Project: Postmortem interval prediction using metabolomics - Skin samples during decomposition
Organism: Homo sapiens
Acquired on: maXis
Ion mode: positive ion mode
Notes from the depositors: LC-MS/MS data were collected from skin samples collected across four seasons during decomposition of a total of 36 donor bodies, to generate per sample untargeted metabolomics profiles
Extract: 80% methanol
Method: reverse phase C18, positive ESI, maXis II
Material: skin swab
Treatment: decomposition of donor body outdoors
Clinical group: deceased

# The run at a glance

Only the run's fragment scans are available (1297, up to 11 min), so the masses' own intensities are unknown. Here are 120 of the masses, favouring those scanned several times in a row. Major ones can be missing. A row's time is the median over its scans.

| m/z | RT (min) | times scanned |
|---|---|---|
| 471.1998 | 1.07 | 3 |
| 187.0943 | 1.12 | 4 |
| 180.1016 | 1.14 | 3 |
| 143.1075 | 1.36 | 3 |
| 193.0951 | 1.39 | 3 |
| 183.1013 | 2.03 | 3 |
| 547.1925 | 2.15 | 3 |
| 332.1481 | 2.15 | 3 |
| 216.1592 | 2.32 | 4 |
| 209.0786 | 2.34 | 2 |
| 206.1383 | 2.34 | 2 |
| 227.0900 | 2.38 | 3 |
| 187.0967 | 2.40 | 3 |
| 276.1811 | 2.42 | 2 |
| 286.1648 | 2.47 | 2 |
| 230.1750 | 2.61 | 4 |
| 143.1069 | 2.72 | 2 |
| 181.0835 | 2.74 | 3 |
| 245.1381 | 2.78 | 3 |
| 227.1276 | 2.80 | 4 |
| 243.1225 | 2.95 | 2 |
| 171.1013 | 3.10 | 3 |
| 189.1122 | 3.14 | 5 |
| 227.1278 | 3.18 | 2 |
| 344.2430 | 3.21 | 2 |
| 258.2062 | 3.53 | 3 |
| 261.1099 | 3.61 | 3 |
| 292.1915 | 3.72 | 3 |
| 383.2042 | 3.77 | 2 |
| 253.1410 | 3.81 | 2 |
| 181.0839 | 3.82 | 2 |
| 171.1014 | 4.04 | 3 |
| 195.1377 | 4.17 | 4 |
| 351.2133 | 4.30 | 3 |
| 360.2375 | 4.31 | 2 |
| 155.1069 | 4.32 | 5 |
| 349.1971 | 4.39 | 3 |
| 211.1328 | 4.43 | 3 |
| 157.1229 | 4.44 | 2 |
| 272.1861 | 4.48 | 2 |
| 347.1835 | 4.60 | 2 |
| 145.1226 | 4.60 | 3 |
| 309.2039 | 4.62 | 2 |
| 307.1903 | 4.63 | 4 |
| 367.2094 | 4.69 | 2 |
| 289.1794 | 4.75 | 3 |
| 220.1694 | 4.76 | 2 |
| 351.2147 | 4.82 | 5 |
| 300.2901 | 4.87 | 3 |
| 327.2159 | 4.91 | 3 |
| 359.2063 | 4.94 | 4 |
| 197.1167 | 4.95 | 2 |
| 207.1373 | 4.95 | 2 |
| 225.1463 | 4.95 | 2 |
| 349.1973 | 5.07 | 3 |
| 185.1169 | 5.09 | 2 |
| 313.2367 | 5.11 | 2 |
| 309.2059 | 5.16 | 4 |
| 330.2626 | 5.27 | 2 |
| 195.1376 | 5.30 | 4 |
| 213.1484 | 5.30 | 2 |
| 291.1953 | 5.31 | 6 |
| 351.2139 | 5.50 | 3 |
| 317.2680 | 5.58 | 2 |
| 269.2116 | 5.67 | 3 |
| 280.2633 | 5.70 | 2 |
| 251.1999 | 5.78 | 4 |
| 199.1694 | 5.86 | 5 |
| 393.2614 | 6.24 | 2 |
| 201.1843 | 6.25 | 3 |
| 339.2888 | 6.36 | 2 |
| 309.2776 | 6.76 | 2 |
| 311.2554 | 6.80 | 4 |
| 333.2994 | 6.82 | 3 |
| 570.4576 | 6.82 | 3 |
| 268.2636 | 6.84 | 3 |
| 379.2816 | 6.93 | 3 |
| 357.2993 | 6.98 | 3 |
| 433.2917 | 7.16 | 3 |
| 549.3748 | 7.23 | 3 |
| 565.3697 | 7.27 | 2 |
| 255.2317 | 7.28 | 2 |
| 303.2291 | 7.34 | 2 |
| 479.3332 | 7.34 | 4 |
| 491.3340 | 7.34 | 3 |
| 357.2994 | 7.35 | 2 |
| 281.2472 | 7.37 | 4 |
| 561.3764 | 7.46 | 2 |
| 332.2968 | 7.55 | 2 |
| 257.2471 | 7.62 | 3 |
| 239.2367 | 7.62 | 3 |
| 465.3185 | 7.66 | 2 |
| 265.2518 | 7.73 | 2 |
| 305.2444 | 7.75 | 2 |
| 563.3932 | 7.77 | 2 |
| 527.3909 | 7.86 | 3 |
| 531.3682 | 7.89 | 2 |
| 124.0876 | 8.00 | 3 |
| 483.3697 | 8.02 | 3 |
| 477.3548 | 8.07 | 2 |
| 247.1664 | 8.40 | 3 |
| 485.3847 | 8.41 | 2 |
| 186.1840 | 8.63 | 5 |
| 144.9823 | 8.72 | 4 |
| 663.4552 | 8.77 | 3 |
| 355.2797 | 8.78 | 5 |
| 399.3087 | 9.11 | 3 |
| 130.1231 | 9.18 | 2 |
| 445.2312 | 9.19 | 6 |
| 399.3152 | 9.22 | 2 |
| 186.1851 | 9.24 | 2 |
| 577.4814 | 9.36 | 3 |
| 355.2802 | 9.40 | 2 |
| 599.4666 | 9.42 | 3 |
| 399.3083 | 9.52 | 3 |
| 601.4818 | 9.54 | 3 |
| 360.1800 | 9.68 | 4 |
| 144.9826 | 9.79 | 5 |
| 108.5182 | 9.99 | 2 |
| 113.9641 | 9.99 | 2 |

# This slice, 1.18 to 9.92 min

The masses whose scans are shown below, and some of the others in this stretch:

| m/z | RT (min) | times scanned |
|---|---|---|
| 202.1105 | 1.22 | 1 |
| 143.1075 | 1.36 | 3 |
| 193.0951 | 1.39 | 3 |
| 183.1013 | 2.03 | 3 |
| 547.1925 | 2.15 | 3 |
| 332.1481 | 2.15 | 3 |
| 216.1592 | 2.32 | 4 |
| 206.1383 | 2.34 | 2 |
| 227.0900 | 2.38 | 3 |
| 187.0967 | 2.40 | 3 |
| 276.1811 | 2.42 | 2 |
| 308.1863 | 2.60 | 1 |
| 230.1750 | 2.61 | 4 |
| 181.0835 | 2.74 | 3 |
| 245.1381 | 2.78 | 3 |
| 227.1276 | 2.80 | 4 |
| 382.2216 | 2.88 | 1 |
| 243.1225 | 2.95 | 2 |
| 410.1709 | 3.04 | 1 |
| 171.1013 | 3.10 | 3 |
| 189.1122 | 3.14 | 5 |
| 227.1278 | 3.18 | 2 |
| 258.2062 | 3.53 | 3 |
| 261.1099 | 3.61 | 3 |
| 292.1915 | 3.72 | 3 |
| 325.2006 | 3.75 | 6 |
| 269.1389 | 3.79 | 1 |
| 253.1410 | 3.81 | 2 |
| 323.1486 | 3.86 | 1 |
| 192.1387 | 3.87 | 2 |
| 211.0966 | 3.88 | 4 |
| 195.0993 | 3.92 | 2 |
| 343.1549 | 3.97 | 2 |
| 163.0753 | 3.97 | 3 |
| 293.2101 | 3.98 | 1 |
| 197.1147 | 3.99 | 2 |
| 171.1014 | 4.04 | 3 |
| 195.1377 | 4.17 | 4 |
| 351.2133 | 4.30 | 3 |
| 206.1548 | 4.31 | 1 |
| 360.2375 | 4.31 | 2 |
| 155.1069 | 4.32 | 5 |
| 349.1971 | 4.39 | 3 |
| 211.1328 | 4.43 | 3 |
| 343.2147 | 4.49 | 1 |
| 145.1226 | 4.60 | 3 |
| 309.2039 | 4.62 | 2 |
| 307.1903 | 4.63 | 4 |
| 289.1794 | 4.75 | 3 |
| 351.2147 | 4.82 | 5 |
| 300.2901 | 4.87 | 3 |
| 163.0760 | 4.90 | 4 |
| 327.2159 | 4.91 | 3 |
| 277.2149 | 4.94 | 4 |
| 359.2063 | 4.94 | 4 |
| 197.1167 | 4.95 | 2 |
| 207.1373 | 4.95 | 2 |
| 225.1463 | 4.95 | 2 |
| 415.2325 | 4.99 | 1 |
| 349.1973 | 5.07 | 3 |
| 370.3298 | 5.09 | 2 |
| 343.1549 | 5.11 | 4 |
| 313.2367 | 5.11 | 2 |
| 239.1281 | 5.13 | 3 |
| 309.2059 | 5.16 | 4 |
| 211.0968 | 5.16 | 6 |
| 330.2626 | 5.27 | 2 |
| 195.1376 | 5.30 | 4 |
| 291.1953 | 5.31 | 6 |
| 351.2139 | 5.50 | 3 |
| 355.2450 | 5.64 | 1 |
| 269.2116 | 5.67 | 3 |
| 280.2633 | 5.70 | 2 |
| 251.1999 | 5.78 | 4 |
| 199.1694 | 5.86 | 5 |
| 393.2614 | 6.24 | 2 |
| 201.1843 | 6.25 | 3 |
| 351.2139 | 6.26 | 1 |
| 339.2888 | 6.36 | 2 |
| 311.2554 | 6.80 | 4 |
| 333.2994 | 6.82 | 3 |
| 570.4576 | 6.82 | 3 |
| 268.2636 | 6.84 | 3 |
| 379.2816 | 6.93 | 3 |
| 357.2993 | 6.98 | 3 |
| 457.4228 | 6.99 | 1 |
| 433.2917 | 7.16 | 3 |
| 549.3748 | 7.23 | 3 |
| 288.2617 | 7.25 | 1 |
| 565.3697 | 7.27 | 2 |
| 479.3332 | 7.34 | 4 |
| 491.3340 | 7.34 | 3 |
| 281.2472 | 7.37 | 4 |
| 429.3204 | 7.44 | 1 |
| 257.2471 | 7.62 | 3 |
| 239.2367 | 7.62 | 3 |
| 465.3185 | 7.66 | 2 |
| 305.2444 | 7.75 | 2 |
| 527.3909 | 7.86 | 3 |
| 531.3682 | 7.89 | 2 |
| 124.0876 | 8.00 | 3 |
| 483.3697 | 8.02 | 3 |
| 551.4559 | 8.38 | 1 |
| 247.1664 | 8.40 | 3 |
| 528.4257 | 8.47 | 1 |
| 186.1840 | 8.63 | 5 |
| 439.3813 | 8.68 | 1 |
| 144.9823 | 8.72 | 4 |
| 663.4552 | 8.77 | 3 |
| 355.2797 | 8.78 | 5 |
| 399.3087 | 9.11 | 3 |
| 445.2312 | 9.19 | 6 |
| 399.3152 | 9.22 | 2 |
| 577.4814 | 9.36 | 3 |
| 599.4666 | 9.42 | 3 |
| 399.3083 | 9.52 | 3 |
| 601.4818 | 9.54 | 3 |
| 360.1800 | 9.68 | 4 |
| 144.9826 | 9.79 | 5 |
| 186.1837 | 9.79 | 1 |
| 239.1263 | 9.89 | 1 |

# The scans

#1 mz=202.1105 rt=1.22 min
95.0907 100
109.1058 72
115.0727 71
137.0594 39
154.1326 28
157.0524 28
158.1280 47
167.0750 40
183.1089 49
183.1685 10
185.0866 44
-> Precursor loses H2O + NH3 to 167.0750, C2H7N to 157.0524.

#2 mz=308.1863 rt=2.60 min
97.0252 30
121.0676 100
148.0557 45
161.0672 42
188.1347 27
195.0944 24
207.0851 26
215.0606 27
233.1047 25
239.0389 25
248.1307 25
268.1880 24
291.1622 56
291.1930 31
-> Precursor loses NH3 to 291.1622. Formula candidates: C14H30NO4S+ 0.11.

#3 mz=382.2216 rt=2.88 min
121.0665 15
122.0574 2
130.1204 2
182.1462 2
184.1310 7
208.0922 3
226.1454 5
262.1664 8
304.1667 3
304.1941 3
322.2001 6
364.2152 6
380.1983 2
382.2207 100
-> Precursor loses H2O to 364.2152, C2H4O2 to 322.2001.

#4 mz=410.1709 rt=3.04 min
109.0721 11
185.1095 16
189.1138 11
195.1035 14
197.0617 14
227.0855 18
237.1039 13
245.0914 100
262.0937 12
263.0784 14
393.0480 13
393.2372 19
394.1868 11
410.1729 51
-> Formula candidates: C22H24N3O5+ 0.55. The first would be C22H23N3O5 as [M+H]+. If C22H24N3O5+: assigned ions: 245.0914 C13H13N2O3+, 237.1039 C15H13N2O+, 227.0855 C18H11+, 197.0617 C13H9O2+, 195.1035 C11H15O3+, 189.1138 C9H17O4+, 185.1095 C12H13N2+.

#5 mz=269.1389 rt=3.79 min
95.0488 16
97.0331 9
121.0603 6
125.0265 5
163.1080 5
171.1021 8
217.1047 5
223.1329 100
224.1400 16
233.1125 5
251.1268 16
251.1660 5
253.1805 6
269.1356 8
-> Tentative composition C14H21O5+.
Fragment ions: m/z 95.0488 C6H7O+; m/z 171.1021 C9H15O3+; m/z 223.1329 C13H19O3+; m/z 251.1268 C14H19O4+; m/z 269.1356 C14H21O5+ (precursor)

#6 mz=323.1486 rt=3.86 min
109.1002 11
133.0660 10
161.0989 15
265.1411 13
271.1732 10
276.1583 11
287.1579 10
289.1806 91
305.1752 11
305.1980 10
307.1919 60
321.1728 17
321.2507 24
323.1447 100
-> Tentative composition C15H24NaO6+. This spectrum alone may not be enough to confirm it. Some main peaks are unassigned, so the spectrum may be mixed.

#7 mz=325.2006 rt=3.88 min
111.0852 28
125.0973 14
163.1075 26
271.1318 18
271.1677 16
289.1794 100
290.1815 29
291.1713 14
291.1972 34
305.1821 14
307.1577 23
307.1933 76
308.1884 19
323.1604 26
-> Tentative composition C18H29O5+.

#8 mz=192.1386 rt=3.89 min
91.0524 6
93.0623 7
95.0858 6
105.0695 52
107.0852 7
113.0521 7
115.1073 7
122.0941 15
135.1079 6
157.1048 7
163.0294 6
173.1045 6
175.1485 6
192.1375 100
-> Composition C12H18NO+; not identified further.

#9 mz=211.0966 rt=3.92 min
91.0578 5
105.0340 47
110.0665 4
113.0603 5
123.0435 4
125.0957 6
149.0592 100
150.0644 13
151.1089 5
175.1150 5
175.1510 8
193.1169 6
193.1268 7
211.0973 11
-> Ion C11H15O4+, likely [M+H]+ of C11H14O4; structure open. This scan alone may not settle the call.
Fragment ions: m/z 105.0340 C7H5O+; m/z 113.0603 C6H9O2+; m/z 123.0435 C7H7O2+; m/z 125.0957 C8H13O+; m/z 149.0592 C9H9O2+; m/z 211.0973 C11H15O4+ (precursor)
Possible structures for C11H14O4 [M+H]+ (probability): 2-(2-Hydroxyethoxy)ethyl benzoate, O=C(OCCOCCO)c1ccccc1 (0.22); 2-(methoxymethoxy)ethyl benzoate, COCOCCOC(=O)c1ccccc1 (0.04); not listed (0.74)

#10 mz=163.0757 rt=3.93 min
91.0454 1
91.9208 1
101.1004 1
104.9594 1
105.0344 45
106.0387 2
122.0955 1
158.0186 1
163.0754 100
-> Ion C10H11O2+, likely [M+H]+ of C10H10O2; structure open. This scan alone may not settle the call.
Fragment ions: m/z 105.0344 C7H5O+; m/z 163.0754 C10H11O2+ (precursor)
Possible structures for C10H10O2 [M+H]+ (probability): Allyl benzoate, C=CCOC(=O)c1ccccc1 (0.31); Benzoylacetone, CC(=O)CC(=O)c1ccccc1 (0.08); 1-hexa-1,3,5-triynoxybutan-2-ol, C#CC#CC#COCC(O)CC (0.06); not listed (0.55)

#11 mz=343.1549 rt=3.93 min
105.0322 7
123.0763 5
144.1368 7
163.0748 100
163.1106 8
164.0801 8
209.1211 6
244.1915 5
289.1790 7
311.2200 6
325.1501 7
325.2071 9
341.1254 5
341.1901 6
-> [M+H]+ of C20H22O5; probably Di(propylene glycol) dibenzoate, CC(COCC(C)OC(=O)c1ccccc1)OC(=O)c1ccccc1 or a near isomer.
Fragment ions: m/z 105.0322 C7H5O+; m/z 163.0748 C10H11O2+; m/z 163.1106 C11H15O+
Possible structures for C20H22O5 [M+H]+ (probability): Di(propylene glycol) dibenzoate, CC(COCC(C)OC(=O)c1ccccc1)OC(=O)c1ccccc1 (0.43); not listed (0.57)

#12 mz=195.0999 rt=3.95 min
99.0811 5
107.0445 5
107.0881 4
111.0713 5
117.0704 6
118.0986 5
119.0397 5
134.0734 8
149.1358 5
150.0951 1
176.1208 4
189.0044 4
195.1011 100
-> Tentative composition C11H15O3+. This scan alone may not settle the call.

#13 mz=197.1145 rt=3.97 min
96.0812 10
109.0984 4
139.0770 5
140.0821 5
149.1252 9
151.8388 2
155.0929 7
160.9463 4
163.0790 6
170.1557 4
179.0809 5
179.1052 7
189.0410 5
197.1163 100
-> Tentative composition C11H17O3+. This scan alone may not settle the call.

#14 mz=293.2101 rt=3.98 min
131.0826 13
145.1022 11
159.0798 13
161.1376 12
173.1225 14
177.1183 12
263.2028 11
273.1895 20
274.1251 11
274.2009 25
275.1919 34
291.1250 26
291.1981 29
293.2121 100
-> Composition C18H29O3+; not identified further. This scan alone may not settle the call.

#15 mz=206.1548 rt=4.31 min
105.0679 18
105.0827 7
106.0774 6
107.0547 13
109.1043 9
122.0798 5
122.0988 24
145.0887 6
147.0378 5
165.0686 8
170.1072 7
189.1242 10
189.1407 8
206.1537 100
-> Composition C13H20NO+; not identified further. This scan alone may not settle the call.

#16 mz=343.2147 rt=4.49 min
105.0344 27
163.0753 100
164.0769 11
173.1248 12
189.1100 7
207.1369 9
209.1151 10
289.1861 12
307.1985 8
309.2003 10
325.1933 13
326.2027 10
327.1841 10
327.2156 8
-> Tentative composition C18H31O6+. This scan alone may not settle the call.
Fragment ions: m/z 105.0344 C7H5O+; m/z 163.0753 C10H11O2+; m/z 207.1369 C13H19O2+; m/z 209.1151 C12H17O3+; m/z 327.1841 C17H27O6+

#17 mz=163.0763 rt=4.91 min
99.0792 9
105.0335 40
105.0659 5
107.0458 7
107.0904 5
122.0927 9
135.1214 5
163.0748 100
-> Tentative composition C10H11O2+. This scan alone may not settle the call.

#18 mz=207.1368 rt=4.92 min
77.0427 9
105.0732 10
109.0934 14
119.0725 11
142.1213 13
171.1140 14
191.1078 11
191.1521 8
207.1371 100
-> Tentative composition C13H19O2+. This scan alone may not settle the call.

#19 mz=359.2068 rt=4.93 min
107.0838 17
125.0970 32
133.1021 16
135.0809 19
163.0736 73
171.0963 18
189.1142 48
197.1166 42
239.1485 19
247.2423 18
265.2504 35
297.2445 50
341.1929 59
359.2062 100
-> No annotation.

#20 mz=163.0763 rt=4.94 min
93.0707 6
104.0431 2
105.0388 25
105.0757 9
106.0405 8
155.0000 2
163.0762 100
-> Composition C10H11O2+; not identified further. This scan alone may not settle the call.

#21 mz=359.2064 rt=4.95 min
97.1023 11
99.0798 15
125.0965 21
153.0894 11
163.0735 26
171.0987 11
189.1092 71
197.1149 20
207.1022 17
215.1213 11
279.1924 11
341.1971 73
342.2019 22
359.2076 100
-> Precursor loses H2O to 341.1971. By mass alone: 97.1023 C7H13+. Formula candidates: C19H27N4O3+ 0.17.

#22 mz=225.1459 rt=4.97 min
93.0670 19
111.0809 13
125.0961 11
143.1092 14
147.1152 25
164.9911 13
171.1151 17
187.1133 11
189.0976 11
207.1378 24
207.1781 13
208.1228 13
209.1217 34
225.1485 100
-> Tentative composition C13H21O3+. This scan alone may not settle the call.

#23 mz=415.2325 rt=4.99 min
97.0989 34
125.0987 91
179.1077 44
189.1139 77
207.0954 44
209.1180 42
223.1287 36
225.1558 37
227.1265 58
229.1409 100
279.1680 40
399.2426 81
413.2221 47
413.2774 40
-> Unassigned.

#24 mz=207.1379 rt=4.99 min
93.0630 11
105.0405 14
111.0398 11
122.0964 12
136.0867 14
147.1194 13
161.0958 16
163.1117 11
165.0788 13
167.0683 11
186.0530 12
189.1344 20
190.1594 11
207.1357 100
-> Tentative composition C13H19O2+. This scan alone may not settle the call.

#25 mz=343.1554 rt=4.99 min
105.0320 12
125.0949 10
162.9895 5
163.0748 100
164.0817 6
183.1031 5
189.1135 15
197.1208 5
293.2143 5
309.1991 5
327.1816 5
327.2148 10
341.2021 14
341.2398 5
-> [M+H]+ of C20H22O5; probably Di(propylene glycol) dibenzoate, CC(COCC(C)OC(=O)c1ccccc1)OC(=O)c1ccccc1 or a near isomer.
Fragment ions: m/z 105.0320 C7H5O+; m/z 125.0949 C8H13O+; m/z 163.0748 C10H11O2+; m/z 183.1031 C10H15O3+; m/z 189.1135 C9H17O4+
Possible structures for C20H22O5 [M+H]+ (probability): Di(propylene glycol) dibenzoate, CC(COCC(C)OC(=O)c1ccccc1)OC(=O)c1ccccc1 (0.48); not listed (0.52)

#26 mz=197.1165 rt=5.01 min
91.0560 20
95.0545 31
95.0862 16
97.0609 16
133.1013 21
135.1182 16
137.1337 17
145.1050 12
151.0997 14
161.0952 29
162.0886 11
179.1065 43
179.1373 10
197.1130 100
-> Precursor loses H2O to 179.1065, 2 H2O to 161.0952, CH2O2 + H2O to 133.1013. By mass alone: 137.1337 C10H17+, 135.1182 C10H15+, 95.0862 C7H11+.

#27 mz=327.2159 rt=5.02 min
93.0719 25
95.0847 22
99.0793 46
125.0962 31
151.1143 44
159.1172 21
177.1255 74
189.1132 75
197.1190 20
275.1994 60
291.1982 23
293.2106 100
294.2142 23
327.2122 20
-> Composition C18H31O5+; not identified further.

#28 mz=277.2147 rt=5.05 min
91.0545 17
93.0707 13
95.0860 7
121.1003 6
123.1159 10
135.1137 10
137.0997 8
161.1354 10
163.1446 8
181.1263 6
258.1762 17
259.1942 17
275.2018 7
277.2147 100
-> Tentative composition C18H29O2+.

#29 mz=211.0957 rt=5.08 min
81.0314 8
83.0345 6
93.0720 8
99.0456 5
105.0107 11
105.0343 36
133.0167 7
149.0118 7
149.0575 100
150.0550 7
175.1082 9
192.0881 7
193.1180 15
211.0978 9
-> Composition C11H15O4+; not identified further. This scan alone may not settle the call. Some main peaks are unassigned, so the spectrum may be mixed.

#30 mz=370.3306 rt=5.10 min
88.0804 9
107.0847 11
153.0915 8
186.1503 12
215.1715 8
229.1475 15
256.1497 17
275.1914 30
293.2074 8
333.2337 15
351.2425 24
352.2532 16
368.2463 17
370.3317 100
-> Composition C22H44NO3+; not identified further. This scan alone may not settle the call.

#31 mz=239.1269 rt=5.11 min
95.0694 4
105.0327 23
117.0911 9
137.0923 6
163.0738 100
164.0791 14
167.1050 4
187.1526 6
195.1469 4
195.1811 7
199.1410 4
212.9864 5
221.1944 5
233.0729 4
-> Ion C13H19O4+, likely [M+H]+ of C13H18O4; structure open. Likely class: Benzene and substituted derivatives. This scan alone may not settle the call.
Fragment ions: m/z 105.0327 C7H5O+; m/z 117.0911 C6H13O2+; m/z 163.0738 C10H11O2+
Possible structures for C13H18O4 [M+H]+ (probability): 1-(2-hydroxypropoxy)propan-2-yl benzoate, CC(O)COCC(C)OC(=O)c1ccccc1 (0.17); 1-(1-hydroxypropan-2-yloxy)propan-2-yl benzoate, CC(CO)OCC(C)OC(=O)c1ccccc1 (0.08); 2-(2-hydroxypropoxy)propyl benzoate, CC(O)COC(C)COC(=O)c1ccccc1 (0.08); 3-(3-hydroxypropoxy)propyl benzoate, O=C(OCCCOCCCO)c1ccccc1 (0.05); 2-(1-hydroxypropan-2-yloxy)propyl benzoate, CC(CO)OC(C)COC(=O)c1ccccc1 (0.04); not listed (0.58)

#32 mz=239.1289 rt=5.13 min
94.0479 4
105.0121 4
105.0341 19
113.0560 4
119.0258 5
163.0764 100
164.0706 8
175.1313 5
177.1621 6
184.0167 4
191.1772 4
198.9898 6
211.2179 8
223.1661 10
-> Ion C13H19O4+, likely [M+H]+ of C13H18O4; structure open. Likely class: Benzene and substituted derivatives. This scan alone may not settle the call.
Fragment ions: m/z 105.0341 C7H5O+; m/z 163.0764 C10H11O2+

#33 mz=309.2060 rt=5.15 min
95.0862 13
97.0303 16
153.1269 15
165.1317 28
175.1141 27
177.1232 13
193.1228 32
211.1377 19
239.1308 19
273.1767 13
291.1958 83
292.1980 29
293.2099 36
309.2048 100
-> Tentative composition C18H29O4+.

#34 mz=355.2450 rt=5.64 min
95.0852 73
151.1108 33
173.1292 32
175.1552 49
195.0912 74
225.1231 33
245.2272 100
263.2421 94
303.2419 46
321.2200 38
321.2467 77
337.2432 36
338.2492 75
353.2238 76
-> No annotation.

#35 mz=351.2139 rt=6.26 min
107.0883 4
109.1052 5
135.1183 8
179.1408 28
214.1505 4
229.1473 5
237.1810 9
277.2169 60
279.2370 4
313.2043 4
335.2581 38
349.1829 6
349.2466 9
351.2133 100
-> Tentative composition C18H32NaO5+. Another ion of the same compound would help confirm this.
Fragment ions: m/z 135.1183 C10H15+; m/z 179.1408 C10H20NaO+; m/z 237.1810 C13H26NaO2+; m/z 313.2043 C17H29O5+; m/z 351.2133 C18H32NaO5+ (precursor)

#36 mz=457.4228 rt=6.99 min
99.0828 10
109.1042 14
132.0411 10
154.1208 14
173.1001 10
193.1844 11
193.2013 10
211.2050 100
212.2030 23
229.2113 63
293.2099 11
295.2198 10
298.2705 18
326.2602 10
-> Tentative composition C28H57O4+. Another ion of the same compound would help confirm this.

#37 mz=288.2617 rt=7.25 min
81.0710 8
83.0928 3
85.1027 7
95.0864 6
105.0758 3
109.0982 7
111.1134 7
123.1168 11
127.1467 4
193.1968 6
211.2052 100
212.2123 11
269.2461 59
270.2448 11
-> By mass alone: 85.1027 C6H13+, 81.0710 C6H9+.

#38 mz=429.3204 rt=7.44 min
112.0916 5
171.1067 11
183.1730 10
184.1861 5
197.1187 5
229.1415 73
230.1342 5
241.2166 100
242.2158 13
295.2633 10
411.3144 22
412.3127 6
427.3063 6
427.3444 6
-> Precursor loses H2O to 411.3144. Formula candidates: C24H45O6+ 0.54. The first would be C24H44O6 as [M+H]+. If C24H45O6+: peaks explained: 411.3144 C24H43O5+, 295.2633 C19H35O2+, 241.2166 C15H29O2+, 229.1415 C12H21O4+, 197.1187 C11H17O3+, 183.1730 C12H23O+.

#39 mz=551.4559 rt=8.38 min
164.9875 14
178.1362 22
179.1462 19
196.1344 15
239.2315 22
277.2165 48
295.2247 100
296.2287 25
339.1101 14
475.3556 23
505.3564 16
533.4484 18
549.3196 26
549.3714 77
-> Precursor loses H2O to 533.4484.

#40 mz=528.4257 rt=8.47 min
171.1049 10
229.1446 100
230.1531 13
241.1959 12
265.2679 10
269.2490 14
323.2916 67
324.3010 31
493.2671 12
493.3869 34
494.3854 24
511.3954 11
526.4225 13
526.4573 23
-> Tentative composition C30H58NO6+. Another ion of the same compound would help confirm this.
Fragment ions: m/z 229.1446 C12H21O4+; m/z 230.1531 C15H20NO+; m/z 241.1959 C18H25+; m/z 269.2490 C17H33O2+; m/z 323.2916 C21H39O2+; m/z 493.3869 C30H53O5+; m/z 494.3854 C29H52NO5+; m/z 511.3954 C30H55O6+

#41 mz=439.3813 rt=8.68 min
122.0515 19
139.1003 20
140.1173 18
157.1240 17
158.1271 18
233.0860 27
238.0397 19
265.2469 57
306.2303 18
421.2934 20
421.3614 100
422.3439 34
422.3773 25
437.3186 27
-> By mass alone: 158.1271 C7H16N3O+, 157.1240 C9H17O2+.

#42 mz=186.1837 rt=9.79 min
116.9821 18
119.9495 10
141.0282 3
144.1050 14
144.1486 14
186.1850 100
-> By mass alone: 144.1486 C7H18N3+.

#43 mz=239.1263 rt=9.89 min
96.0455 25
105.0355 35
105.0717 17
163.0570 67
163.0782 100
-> Composition C13H19O4+; not identified further. This scan alone may not settle the call. Some main peaks are unassigned, so the spectrum may be mixed.

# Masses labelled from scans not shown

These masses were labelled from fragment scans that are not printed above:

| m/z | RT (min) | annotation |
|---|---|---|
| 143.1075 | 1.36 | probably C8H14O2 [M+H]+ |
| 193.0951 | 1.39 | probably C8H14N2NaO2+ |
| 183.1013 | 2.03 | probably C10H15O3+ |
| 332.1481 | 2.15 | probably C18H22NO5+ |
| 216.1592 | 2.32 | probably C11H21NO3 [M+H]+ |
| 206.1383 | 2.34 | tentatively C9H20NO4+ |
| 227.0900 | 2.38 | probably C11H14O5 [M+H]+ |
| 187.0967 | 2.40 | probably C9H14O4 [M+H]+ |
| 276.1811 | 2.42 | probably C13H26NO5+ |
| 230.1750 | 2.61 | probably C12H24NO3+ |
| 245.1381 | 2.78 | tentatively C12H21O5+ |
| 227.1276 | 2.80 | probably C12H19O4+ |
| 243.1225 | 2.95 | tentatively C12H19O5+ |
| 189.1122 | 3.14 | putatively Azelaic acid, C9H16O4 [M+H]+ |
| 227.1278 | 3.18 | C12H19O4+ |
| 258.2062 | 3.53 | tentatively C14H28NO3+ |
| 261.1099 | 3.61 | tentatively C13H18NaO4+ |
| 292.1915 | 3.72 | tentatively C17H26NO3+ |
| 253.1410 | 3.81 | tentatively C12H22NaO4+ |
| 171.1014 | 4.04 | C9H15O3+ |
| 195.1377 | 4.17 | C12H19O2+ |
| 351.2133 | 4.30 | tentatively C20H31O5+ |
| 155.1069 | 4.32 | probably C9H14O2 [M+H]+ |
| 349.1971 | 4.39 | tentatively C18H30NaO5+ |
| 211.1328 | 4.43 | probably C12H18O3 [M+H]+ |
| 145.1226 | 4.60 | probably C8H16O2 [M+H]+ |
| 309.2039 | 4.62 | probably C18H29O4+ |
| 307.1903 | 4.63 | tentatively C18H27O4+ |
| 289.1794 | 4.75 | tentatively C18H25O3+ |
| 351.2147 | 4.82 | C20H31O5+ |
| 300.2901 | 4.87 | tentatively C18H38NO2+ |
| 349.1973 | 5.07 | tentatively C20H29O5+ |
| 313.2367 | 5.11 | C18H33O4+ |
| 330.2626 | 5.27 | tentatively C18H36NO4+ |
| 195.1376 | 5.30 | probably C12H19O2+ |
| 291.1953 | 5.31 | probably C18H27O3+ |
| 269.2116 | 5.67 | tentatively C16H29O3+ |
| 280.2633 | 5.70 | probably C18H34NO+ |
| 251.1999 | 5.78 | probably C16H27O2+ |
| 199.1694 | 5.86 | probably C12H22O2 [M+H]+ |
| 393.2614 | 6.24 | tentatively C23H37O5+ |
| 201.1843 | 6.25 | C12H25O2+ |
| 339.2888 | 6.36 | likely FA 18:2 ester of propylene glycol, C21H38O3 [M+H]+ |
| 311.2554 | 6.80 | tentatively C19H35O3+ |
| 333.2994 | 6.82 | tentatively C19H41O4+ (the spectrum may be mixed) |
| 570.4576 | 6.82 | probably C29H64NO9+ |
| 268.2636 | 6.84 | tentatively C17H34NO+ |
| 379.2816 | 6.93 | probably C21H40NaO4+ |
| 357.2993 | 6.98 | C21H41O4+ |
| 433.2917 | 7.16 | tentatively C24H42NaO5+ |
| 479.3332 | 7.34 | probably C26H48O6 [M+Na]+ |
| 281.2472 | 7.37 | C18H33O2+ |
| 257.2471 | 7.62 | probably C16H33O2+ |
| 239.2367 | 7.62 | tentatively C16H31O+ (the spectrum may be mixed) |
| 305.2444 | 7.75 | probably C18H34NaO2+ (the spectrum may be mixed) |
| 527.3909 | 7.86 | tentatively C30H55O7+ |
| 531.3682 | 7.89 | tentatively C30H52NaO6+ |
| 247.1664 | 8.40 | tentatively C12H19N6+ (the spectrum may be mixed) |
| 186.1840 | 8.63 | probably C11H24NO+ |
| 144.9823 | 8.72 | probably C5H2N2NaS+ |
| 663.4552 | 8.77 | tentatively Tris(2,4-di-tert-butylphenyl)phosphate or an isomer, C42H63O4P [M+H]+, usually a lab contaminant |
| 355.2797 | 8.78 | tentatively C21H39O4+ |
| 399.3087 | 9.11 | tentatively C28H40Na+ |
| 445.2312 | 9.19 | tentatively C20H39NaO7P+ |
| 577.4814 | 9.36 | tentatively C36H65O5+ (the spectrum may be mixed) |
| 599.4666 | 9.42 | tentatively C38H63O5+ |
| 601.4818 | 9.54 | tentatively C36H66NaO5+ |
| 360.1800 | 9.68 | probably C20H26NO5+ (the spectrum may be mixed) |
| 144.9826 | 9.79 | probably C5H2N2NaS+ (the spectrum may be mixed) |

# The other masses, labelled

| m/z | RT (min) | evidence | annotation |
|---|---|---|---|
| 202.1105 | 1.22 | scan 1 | not assigned |
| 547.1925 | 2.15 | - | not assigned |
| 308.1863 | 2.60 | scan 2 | not assigned |
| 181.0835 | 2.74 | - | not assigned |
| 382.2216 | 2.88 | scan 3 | not assigned |
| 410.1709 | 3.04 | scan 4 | not assigned |
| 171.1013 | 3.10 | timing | probably [M+H-H2O]+ of the molecule that gives 189.1122 (putatively Azelaic acid) |
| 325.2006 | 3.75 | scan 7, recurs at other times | tentatively C18H29O5+ (perhaps background, or a peak's tail) |
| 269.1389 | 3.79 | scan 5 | tentatively C14H21O5+ |
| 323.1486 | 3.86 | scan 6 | tentatively C15H24NaO6+ (the spectrum may be mixed) |
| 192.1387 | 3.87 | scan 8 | probably C12H18NO+ |
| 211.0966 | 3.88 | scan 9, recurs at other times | probably C11H14O4 [M+H]+ (perhaps background, or a peak's tail) |
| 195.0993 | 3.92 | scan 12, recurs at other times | tentatively C11H15O3+ (perhaps background, or a peak's tail) |
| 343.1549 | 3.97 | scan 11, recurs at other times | likely Di(propylene glycol) dibenzoate or an isomer, C20H22O5 [M+H]+, usually a lab contaminant (perhaps background, or a peak's tail) |
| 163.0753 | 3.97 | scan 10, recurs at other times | probably C10H10O2 [M+H]+ (perhaps background, or a peak's tail) |
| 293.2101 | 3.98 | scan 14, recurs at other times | probably C18H29O3+ (perhaps background, or a peak's tail) |
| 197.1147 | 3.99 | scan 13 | tentatively C11H17O3+ |
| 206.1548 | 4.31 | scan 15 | probably C13H20NO+ |
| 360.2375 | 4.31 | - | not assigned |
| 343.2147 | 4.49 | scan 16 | tentatively C18H31O6+ |
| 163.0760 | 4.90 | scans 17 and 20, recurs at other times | tentatively C10H11O2+ (perhaps background, or a peak's tail) |
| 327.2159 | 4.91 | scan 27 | probably C18H31O5+ |
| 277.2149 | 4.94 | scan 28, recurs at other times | tentatively C18H29O2+ (perhaps background, or a peak's tail) |
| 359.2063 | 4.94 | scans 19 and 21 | not assigned |
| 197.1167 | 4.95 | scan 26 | not assigned |
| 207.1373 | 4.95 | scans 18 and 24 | tentatively C13H19O2+ |
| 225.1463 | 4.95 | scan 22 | tentatively C13H21O3+ |
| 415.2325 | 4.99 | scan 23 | not assigned |
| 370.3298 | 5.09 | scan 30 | probably C22H44NO3+ |
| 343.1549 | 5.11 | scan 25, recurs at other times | likely Di(propylene glycol) dibenzoate or an isomer, C20H22O5 [M+H]+, usually a lab contaminant (perhaps background, or a peak's tail) |
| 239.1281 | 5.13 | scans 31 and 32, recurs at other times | probably C13H18O4 [M+H]+ (perhaps background, or a peak's tail) |
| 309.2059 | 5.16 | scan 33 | tentatively C18H29O4+ |
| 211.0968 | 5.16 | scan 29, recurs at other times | probably C11H15O4+ (the spectrum may be mixed) (perhaps background, or a peak's tail) |
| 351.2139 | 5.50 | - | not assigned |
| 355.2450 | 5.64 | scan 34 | not assigned |
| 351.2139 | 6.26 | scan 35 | tentatively C18H32NaO5+ |
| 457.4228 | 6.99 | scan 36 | tentatively C28H57O4+ |
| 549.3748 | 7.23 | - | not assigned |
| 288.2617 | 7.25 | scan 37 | not assigned |
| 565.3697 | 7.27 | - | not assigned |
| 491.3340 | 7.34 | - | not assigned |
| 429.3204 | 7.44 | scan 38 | not assigned |
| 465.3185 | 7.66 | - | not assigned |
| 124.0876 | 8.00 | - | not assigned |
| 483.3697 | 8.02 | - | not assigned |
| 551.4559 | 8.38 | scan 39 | not assigned |
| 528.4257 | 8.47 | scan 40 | tentatively C30H58NO6+ |
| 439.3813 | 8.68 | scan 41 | not assigned |
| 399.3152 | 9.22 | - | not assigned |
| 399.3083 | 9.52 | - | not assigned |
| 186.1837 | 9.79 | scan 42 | not assigned |
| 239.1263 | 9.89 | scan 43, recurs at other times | probably C13H19O4+ (the spectrum may be mixed) (perhaps background, or a peak's tail) |

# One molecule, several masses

- At 3.14 min, 2 masses probably come from one molecule, putatively Azelaic acid (C9H16O4): 189.1122 [M+H]+ and 171.1013 [M+H-H2O]+.